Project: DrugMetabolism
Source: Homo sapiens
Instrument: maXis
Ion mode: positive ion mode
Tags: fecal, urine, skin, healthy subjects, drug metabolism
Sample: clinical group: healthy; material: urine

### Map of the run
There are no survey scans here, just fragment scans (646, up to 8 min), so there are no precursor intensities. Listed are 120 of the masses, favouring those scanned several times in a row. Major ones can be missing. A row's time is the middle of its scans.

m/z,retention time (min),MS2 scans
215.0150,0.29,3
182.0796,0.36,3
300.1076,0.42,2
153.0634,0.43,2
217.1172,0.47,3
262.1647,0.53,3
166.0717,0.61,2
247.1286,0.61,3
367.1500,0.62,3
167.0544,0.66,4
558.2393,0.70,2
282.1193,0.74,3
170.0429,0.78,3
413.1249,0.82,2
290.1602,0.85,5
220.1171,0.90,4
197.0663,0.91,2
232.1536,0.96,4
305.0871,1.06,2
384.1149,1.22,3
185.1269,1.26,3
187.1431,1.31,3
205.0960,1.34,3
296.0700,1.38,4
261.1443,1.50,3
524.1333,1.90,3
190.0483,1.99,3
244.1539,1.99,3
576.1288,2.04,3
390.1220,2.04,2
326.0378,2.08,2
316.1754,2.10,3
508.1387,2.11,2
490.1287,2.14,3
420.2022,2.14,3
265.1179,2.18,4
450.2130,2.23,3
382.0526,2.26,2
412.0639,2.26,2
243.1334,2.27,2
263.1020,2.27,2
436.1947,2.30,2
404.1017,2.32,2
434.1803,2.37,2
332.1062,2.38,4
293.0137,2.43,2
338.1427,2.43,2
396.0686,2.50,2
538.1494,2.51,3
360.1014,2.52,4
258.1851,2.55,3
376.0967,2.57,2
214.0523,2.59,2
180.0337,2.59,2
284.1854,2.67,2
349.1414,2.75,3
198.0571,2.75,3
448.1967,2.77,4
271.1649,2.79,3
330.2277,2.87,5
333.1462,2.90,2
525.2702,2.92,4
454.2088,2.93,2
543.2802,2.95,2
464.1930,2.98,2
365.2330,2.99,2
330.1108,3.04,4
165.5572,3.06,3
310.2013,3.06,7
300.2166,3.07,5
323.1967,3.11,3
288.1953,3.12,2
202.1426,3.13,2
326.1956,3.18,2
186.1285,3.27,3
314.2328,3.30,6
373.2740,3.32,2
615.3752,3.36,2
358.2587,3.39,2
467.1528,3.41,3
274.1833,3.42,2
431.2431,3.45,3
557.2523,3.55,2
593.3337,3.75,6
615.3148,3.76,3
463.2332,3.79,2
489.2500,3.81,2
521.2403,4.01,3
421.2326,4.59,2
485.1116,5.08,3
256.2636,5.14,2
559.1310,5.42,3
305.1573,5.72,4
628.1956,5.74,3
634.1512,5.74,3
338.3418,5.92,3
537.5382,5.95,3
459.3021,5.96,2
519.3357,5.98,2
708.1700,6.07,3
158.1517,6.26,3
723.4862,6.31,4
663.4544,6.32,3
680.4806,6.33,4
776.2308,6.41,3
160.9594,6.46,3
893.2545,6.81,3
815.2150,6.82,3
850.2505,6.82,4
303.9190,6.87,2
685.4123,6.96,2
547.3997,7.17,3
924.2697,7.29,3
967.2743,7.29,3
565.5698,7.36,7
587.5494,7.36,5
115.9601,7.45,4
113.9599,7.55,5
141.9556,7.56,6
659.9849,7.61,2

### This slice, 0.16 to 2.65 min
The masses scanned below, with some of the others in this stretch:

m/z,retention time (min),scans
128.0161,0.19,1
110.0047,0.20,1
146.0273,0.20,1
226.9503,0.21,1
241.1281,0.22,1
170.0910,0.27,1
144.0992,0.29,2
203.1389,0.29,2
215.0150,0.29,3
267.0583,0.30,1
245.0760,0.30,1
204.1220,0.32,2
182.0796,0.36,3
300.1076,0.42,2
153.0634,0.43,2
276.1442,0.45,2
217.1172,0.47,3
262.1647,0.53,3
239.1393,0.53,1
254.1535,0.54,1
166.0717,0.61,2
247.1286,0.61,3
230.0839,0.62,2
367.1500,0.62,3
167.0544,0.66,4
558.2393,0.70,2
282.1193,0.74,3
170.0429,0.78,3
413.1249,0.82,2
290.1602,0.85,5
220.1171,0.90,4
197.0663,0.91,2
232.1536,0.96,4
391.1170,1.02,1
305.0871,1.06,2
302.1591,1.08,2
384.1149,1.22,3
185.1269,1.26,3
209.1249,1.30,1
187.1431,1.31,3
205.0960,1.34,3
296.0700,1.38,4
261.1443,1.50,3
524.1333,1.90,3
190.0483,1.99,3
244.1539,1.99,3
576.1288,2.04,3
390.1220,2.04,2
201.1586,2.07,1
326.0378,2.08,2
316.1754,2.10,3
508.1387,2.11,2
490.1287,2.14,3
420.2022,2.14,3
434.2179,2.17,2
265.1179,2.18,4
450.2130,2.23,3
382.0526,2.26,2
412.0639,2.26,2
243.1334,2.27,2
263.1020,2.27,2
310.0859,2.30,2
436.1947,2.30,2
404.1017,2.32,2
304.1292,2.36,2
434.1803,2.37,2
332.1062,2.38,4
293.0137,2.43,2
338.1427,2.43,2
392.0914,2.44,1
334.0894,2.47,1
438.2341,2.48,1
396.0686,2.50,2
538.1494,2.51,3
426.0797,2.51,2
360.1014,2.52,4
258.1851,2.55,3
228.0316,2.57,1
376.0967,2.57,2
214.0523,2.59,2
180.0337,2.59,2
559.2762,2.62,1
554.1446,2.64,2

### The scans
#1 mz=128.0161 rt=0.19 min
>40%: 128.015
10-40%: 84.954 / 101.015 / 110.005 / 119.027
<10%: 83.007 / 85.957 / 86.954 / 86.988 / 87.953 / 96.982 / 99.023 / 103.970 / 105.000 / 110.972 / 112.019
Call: Composition C5H6NOS+; not identified further. A better scan would help confirm this.

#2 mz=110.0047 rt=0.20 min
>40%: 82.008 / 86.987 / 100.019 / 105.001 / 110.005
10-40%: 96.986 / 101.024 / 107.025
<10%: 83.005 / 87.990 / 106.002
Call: Ion formula probably C5H4NS+. Another ion of the same compound would help confirm this. Some main peaks are unassigned, so the spectrum may be mixed.

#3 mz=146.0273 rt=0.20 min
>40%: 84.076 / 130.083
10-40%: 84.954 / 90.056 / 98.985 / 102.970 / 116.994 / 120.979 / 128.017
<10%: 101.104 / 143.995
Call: Likely inorganic or metal-containing ion. A better scan would help confirm this.

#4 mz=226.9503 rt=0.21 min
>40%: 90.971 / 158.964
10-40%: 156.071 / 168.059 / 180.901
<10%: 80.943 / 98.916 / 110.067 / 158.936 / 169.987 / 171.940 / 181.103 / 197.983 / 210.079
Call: Likely salt cluster ion.

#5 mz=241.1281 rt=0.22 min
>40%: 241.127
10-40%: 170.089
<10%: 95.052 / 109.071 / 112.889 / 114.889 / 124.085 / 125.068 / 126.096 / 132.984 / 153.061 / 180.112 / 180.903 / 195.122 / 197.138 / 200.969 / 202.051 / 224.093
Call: Ion formula probably C10H17N4O3+.

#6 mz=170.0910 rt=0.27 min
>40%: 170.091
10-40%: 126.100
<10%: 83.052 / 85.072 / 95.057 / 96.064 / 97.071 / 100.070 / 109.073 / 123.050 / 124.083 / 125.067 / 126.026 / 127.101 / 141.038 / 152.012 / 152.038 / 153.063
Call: Composition C7H12N3O2+; not identified further. A better scan would help confirm this.

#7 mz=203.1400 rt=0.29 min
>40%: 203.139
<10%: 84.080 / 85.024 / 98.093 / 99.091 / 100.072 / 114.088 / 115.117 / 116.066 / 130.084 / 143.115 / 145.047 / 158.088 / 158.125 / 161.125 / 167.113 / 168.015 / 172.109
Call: Composition C9H19N2O3+; not identified further. A better scan would help confirm this.

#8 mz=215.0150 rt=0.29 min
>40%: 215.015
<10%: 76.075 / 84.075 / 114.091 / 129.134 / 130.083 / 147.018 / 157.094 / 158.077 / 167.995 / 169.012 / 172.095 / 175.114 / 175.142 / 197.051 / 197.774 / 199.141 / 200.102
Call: Composition C6H8NaO7+; not identified further. Another ion of the same compound would help confirm this.

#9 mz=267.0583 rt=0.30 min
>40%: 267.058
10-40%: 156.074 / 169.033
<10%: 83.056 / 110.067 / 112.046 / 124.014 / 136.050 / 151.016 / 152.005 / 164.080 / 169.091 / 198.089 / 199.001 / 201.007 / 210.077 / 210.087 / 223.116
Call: Composition C9H12N2NaO6+; not identified further. Another ion of the same compound would help confirm this.

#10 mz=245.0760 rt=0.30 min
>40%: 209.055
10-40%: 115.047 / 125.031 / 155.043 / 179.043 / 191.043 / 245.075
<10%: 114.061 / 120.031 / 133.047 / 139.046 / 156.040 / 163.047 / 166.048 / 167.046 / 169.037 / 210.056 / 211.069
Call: C9H12N2O6, [M+H]+: Pseudouridine or an isomer (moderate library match). OCC1OC(c2cnc(O)nc2O)C(O)C1O. Belongs to Nucleoside and nucleotide analogues.
Peaks:
- 155.043: C6H7N2O3+
- 166.048: C8H8NO3+
- 167.046: C7H7N2O3+
- 179.043: C8H7N2O3+
- 191.043: C9H7N2O3+
- 209.055: C9H9N2O4+
- 245.075: precursor

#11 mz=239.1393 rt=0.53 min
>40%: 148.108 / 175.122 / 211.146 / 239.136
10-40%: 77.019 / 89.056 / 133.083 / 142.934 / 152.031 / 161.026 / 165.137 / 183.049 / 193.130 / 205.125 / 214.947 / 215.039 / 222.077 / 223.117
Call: Ion formula probably C12H19N2O3+. This spectrum alone may not be enough to confirm it.

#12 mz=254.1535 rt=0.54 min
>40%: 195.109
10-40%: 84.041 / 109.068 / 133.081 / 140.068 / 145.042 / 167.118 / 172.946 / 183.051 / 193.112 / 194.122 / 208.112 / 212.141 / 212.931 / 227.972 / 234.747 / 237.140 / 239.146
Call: Neutral losses: C2H2O to 212.141, C2H6O to 208.112.

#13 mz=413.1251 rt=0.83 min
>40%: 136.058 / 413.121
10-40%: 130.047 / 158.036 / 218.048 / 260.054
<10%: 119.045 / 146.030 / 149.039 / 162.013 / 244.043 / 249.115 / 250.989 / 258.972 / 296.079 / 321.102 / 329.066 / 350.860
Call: Ion C15H21N6O6S+, likely [M+H]+ of C15H20N6O6S; structure open. Likely class: 5'-deoxyribonucleosides. A better scan would help confirm this.
Peaks:
- 119.045: C3H7N2O3+
- 321.102: C14H17N4O3S+
- 413.121: precursor
Ranked candidates for C15H20N6O6S [M+H]+:
- CC(=O)NC(CSCC1OC(n2cnc3c(N)ncnc32)C(O)C1O)C(=O)O (in silico) (19%)
- not listed (81%)

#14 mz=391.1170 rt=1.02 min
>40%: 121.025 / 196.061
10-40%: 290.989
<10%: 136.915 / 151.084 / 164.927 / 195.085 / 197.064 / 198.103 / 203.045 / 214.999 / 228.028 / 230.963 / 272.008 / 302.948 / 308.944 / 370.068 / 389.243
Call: Ion formula probably C18H19N2O8+. Another ion of the same compound would help confirm this.
Peaks:
- 121.025: C2H5N2O4+
- 151.084: C8H11N2O+
- 196.061: C9H10NO4+
- 203.045: C10H7N2O3+

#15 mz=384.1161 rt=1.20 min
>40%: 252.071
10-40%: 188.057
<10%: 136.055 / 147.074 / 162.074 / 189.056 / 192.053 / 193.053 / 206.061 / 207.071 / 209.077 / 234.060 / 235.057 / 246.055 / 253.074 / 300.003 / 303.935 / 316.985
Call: [M+H]+ of C14H17N5O8. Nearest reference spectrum S-N6-succinyladenosine, O1C(CO)C(O)C(O)C1n1cnc2c(NC(CC(=O)O)C(=O)O)ncnc21; the fit is partial, so an isomer is as likely. Compound class: Nucleosides, nucleotides, and analogues > Purine nucleosides.
Peaks:
- 252.071: C9H10N5O4+

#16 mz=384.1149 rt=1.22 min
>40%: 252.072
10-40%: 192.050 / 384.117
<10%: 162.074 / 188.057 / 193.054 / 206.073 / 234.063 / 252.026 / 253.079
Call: Neutral formula C14H17N5O8 ([M+H]+); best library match S-N6-succinyladenosine, SMILES O=C(O)CC(Nc1ncnc2c1ncn2C1OC(CO)C(O)C1O)C(=O)O. Belongs to Purine nucleosides.
Peaks:
- 252.072: C9H10N5O4+
- 384.117: precursor

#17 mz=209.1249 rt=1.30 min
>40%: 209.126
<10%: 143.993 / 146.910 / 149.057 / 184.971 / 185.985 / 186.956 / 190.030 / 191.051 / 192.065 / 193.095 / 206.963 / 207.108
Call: Ion formula probably C9H18N2NaO2+. Another ion of the same compound would help confirm this.

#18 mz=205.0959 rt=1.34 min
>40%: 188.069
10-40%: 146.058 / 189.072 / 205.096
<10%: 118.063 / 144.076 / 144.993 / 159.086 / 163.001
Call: Neutral formula C11H12N2O2 ([M+H]+); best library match Tryptophan, SMILES NC(Cc1c[nH]c2ccccc12)C(=O)O. The isomer O=C(O)CNCc1c[nH]c2ccccc12 fits about as well. (Indoles and derivatives).
Peaks:
- 146.058: C9H8NO+
- 188.069: C11H10NO2+
- 205.096: precursor

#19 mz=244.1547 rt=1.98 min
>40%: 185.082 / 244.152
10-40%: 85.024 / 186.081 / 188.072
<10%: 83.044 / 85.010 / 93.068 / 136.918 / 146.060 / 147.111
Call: Composition C12H22NO4+; not identified further. Likely class: Fatty Acyls.
Peaks:
- 93.068: C7H9+
- 146.060: C9H8NO+
- 185.082: C9H13O4+
- 244.152: precursor

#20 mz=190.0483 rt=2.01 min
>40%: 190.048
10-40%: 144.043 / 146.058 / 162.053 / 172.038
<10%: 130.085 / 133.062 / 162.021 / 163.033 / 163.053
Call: Ion C10H8NO3+, likely [M+H]+ of C10H7NO3; structure open. Likely class: Quinolines and derivatives.
Peaks:
- 144.043: C9H6NO+
- 146.058: C9H8NO+
- 162.053: C9H8NO2+
- 172.038: C10H6NO2+
- 190.048: precursor

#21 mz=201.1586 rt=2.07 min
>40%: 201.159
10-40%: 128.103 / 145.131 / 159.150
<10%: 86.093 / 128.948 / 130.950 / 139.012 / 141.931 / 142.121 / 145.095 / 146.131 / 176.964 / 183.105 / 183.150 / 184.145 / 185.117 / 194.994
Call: Ion formula probably C10H21N2O2+. A better scan would help confirm this.

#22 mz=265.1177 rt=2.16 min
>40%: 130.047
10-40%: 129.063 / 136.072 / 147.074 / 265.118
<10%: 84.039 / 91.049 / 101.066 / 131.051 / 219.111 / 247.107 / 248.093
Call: Level 2: Phenylacetylglutamine | C13H16N2O4 | [M+H]+ | NC(=O)CCC(NC(=O)Cc1ccccc1)C(=O)O. Compound class: Carboxylic acids and derivatives.
Peaks:
- 91.049: C2H7N2O2+
- 147.074: C5H11N2O3+
- 247.107: C13H15N2O3+
- 248.093: C13H14NO4+
- 265.118: precursor

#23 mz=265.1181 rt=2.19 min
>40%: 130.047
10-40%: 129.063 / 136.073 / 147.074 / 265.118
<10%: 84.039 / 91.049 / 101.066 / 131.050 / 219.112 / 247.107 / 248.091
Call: Phenylacetylglutamine, C13H16N2O4, [M+H]+, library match (level 2). SMILES NC(=O)CCC(NC(=O)Cc1ccccc1)C(=O)O. Belongs to Organic acids and derivatives / Carboxylic acids and derivatives.
Peaks:
- 91.049: C2H7N2O2+
- 147.074: C5H11N2O3+
- 247.107: C13H15N2O3+
- 248.091: C13H14NO4+
- 265.118: precursor

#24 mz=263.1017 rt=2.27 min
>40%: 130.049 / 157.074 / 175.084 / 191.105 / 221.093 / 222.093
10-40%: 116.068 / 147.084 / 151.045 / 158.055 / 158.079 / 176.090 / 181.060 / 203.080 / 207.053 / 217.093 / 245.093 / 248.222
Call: Ion C13H15N2O4+, likely [M+H]+ of C13H14N2O4; structure open.
Peaks:
- 130.049: C5H8NO3+
- 181.060: C8H9N2O3+
- 191.105: C12H15O2+
- 203.080: C11H11N2O2+
- 221.093: C11H13N2O3+
- 245.093: C13H13N2O3+

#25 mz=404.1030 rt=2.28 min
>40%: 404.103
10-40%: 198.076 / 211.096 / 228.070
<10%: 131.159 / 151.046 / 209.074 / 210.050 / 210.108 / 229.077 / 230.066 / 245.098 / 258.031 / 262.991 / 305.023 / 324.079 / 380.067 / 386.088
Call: Neutral losses: H2O to 386.088, C6H8O6 to 228.070.

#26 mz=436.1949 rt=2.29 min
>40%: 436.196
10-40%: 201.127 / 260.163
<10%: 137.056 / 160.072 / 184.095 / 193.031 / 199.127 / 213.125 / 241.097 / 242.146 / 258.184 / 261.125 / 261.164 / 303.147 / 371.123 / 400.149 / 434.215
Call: Neutral losses: C6H8O6 to 260.163.

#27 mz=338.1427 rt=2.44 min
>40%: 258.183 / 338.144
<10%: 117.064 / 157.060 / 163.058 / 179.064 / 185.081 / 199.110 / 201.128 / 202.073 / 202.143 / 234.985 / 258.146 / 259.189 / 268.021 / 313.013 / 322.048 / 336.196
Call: Ion C17H24NO4S+, likely [M+H]+ of C17H23NO4S; structure open. Likely class: Morphinans.
Peaks:
- 199.110: C14H15O+
- 201.128: C14H17O+
- 258.146: C16H20NO2+
- 258.183: C17H24NO+
- 338.144: precursor
Ranked candidates for C17H23NO4S [M+H]+:
- CN1CCC23CCCCC2C1Cc1ccc(OS(=O)(=O)O)cc13 (in silico) (15%)
- not listed (85%)

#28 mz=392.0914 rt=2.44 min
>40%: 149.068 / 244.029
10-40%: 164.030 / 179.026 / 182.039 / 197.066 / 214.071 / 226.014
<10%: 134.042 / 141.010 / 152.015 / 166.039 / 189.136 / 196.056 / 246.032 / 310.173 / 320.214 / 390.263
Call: Ion C17H18N3O6S+, likely [M+H]+ of C17H17N3O6S; structure open. Likely class: Benzimidazoles.
Peaks:
- 141.010: C5H5N2OS+
- 152.015: C7H6NOS+
- 164.030: C3H6N3O5+
- 179.026: C8H7N2OS+
- 196.056: C4H10N3O6+
Ranked candidates for C17H17N3O6S [M+H]+:
- COc1ccc2nc(S(=O)Cc3ncc(C(=O)O)c(OC)c3CO)[nH]c2c1 (in silico) (7%)
- COc1ccc2nc(S(=O)Cc3ncc(C(=O)O)c(OC)c3OC)[nH]c2c1 (in silico) (4%)
- COc1ccc2nc(S(=O)Cc3ncc(CO)c(OC)c3C(=O)O)[nH]c2c1 (in silico) (3%)
- not listed (86%)

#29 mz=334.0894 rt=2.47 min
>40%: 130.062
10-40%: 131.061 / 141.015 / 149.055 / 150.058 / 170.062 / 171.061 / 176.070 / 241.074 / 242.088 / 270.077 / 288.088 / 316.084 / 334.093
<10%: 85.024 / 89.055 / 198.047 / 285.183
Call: Ion formula probably C16H16NO7+. A better scan would help confirm this.
Peaks:
- 176.070: C10H10NO2+
- 270.077: C15H12NO4+
- 288.088: C15H14NO5+
- 334.093: precursor

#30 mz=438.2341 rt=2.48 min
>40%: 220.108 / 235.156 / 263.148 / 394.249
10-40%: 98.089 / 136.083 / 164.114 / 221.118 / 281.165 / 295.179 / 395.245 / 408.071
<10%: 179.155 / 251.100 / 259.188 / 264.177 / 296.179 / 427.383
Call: Ion C20H32N5O6+, likely [M+H]+ of C20H31N5O6; structure open. Likely class: Carboxylic acids and derivatives. A better scan would help confirm this.
Peaks:
- 179.155: C11H19N2+
- 220.108: C11H14N3O2+
- 221.118: C13H17O3+
- 235.156: C12H19N4O+
- 264.177: C12H26NO5+
- 281.165: C18H21N2O+
- 295.179: C19H23N2O+
- 296.179: C11H26N3O6+

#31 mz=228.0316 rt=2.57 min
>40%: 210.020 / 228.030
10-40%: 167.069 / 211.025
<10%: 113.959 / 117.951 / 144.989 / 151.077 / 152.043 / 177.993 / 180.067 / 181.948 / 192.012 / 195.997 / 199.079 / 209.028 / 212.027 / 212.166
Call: Ion formula probably C9H10NO4S+. May be an in-source fragment.

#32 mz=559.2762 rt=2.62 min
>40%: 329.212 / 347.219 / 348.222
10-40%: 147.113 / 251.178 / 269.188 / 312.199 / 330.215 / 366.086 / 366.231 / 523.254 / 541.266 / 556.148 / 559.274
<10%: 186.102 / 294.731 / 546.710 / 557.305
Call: Ion formula probably C27H43O12+.
Peaks:
- 251.178: C19H23+
- 269.188: C19H25O+
- 329.212: C21H29O3+
- 347.219: C21H31O4+
- 523.254: C27H39O10+
- 541.266: C27H41O11+
- 559.274: precursor

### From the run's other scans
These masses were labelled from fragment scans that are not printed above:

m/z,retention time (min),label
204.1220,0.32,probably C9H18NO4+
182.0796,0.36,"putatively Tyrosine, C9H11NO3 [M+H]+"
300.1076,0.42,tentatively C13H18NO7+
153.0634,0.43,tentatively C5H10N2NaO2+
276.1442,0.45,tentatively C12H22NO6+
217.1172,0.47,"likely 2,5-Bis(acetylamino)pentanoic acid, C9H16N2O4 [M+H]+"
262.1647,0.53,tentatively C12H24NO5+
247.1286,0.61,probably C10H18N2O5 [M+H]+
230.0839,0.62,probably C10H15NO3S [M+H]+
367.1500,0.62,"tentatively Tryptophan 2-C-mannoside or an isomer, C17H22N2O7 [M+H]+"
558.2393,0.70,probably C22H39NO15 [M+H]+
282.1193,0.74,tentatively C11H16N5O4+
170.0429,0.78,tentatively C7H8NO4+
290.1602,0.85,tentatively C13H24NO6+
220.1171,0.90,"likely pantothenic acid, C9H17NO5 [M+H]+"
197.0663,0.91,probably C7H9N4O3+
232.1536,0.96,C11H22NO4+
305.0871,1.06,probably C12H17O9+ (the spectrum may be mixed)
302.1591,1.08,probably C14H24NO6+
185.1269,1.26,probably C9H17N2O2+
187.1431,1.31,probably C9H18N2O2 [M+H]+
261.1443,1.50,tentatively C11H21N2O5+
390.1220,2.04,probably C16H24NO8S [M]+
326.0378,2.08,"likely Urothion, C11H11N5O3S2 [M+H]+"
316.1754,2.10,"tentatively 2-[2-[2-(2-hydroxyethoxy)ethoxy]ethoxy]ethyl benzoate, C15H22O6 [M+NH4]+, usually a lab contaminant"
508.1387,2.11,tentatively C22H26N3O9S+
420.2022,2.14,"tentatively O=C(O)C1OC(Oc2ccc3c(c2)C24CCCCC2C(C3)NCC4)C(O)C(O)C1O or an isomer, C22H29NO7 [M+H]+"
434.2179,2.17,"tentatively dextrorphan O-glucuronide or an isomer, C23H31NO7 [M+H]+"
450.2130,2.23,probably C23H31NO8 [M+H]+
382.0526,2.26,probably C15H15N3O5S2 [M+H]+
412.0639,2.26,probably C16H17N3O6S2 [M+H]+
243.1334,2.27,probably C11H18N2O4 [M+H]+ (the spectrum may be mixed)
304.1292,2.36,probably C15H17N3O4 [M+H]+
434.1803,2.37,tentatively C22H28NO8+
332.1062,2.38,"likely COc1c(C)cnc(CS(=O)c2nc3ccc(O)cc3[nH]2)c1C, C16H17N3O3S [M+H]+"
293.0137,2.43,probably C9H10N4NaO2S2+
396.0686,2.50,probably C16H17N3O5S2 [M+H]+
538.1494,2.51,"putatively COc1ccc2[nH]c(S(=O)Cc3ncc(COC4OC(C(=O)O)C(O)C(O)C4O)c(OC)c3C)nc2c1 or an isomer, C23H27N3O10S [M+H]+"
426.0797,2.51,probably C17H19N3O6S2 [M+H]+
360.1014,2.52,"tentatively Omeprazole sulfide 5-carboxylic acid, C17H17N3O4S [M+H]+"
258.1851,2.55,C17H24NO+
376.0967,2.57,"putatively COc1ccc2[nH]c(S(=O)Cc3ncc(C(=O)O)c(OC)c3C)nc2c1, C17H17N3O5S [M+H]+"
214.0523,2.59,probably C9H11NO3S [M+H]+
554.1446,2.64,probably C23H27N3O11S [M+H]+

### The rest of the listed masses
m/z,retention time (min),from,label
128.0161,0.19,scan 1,probably C5H6NOS+
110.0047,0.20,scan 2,tentatively C5H4NS+ (the spectrum may be mixed)
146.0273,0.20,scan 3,probably an inorganic or metal-containing ion
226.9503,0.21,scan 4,probably a salt cluster ion
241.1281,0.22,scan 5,tentatively C10H17N4O3+
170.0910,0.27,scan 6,probably C7H12N3O2+
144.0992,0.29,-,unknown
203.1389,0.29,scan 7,probably C9H19N2O3+
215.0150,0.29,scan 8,probably C6H8NaO7+
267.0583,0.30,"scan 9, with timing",probably [M+Na]+ of the molecule that gives 245.0760 (tentatively Pseudouridine or an isomer)
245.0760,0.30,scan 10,"tentatively Pseudouridine or an isomer, C9H12N2O6 [M+H]+"
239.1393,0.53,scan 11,tentatively C12H19N2O3+
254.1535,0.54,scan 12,unknown
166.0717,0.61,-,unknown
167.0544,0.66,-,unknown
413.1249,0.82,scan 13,probably C15H20N6O6S [M+H]+
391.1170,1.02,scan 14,tentatively C18H19N2O8+
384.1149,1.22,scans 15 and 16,"putatively S-N6-succinyladenosine, C14H17N5O8 [M+H]+"
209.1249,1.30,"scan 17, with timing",probably [M+Na]+ of the molecule that gives 187.1431 (C9H18N2O2)
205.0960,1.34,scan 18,"putatively Tryptophan or an isomer, C11H12N2O2 [M+H]+"
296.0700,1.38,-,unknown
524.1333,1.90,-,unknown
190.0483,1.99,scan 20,probably C10H7NO3 [M+H]+
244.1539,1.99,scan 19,C12H22NO4+
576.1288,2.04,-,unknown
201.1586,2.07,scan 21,tentatively C10H21N2O2+
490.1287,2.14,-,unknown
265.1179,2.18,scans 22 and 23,"putatively Phenylacetylglutamine, C13H16N2O4 [M+H]+"
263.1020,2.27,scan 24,probably C13H14N2O4 [M+H]+
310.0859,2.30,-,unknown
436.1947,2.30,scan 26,unknown
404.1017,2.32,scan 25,unknown
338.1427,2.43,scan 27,probably C17H23NO4S [M+H]+
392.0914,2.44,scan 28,probably C17H17N3O6S [M+H]+
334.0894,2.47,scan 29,tentatively C16H16NO7+
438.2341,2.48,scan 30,probably C20H31N5O6 [M+H]+
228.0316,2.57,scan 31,tentatively C9H10NO4S+
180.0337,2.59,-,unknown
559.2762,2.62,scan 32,tentatively C27H43O12+

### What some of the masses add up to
- At 0.30 min, 2 masses probably come from one molecule, tentatively Pseudouridine or an isomer (C9H12N2O6): 245.0760 [M+H]+ and 267.0583 [M+Na]+.
- At 1.31 min, 2 masses probably come from one molecule, C9H18N2O2: 187.1431 [M+H]+ and 209.1249 [M+Na]+.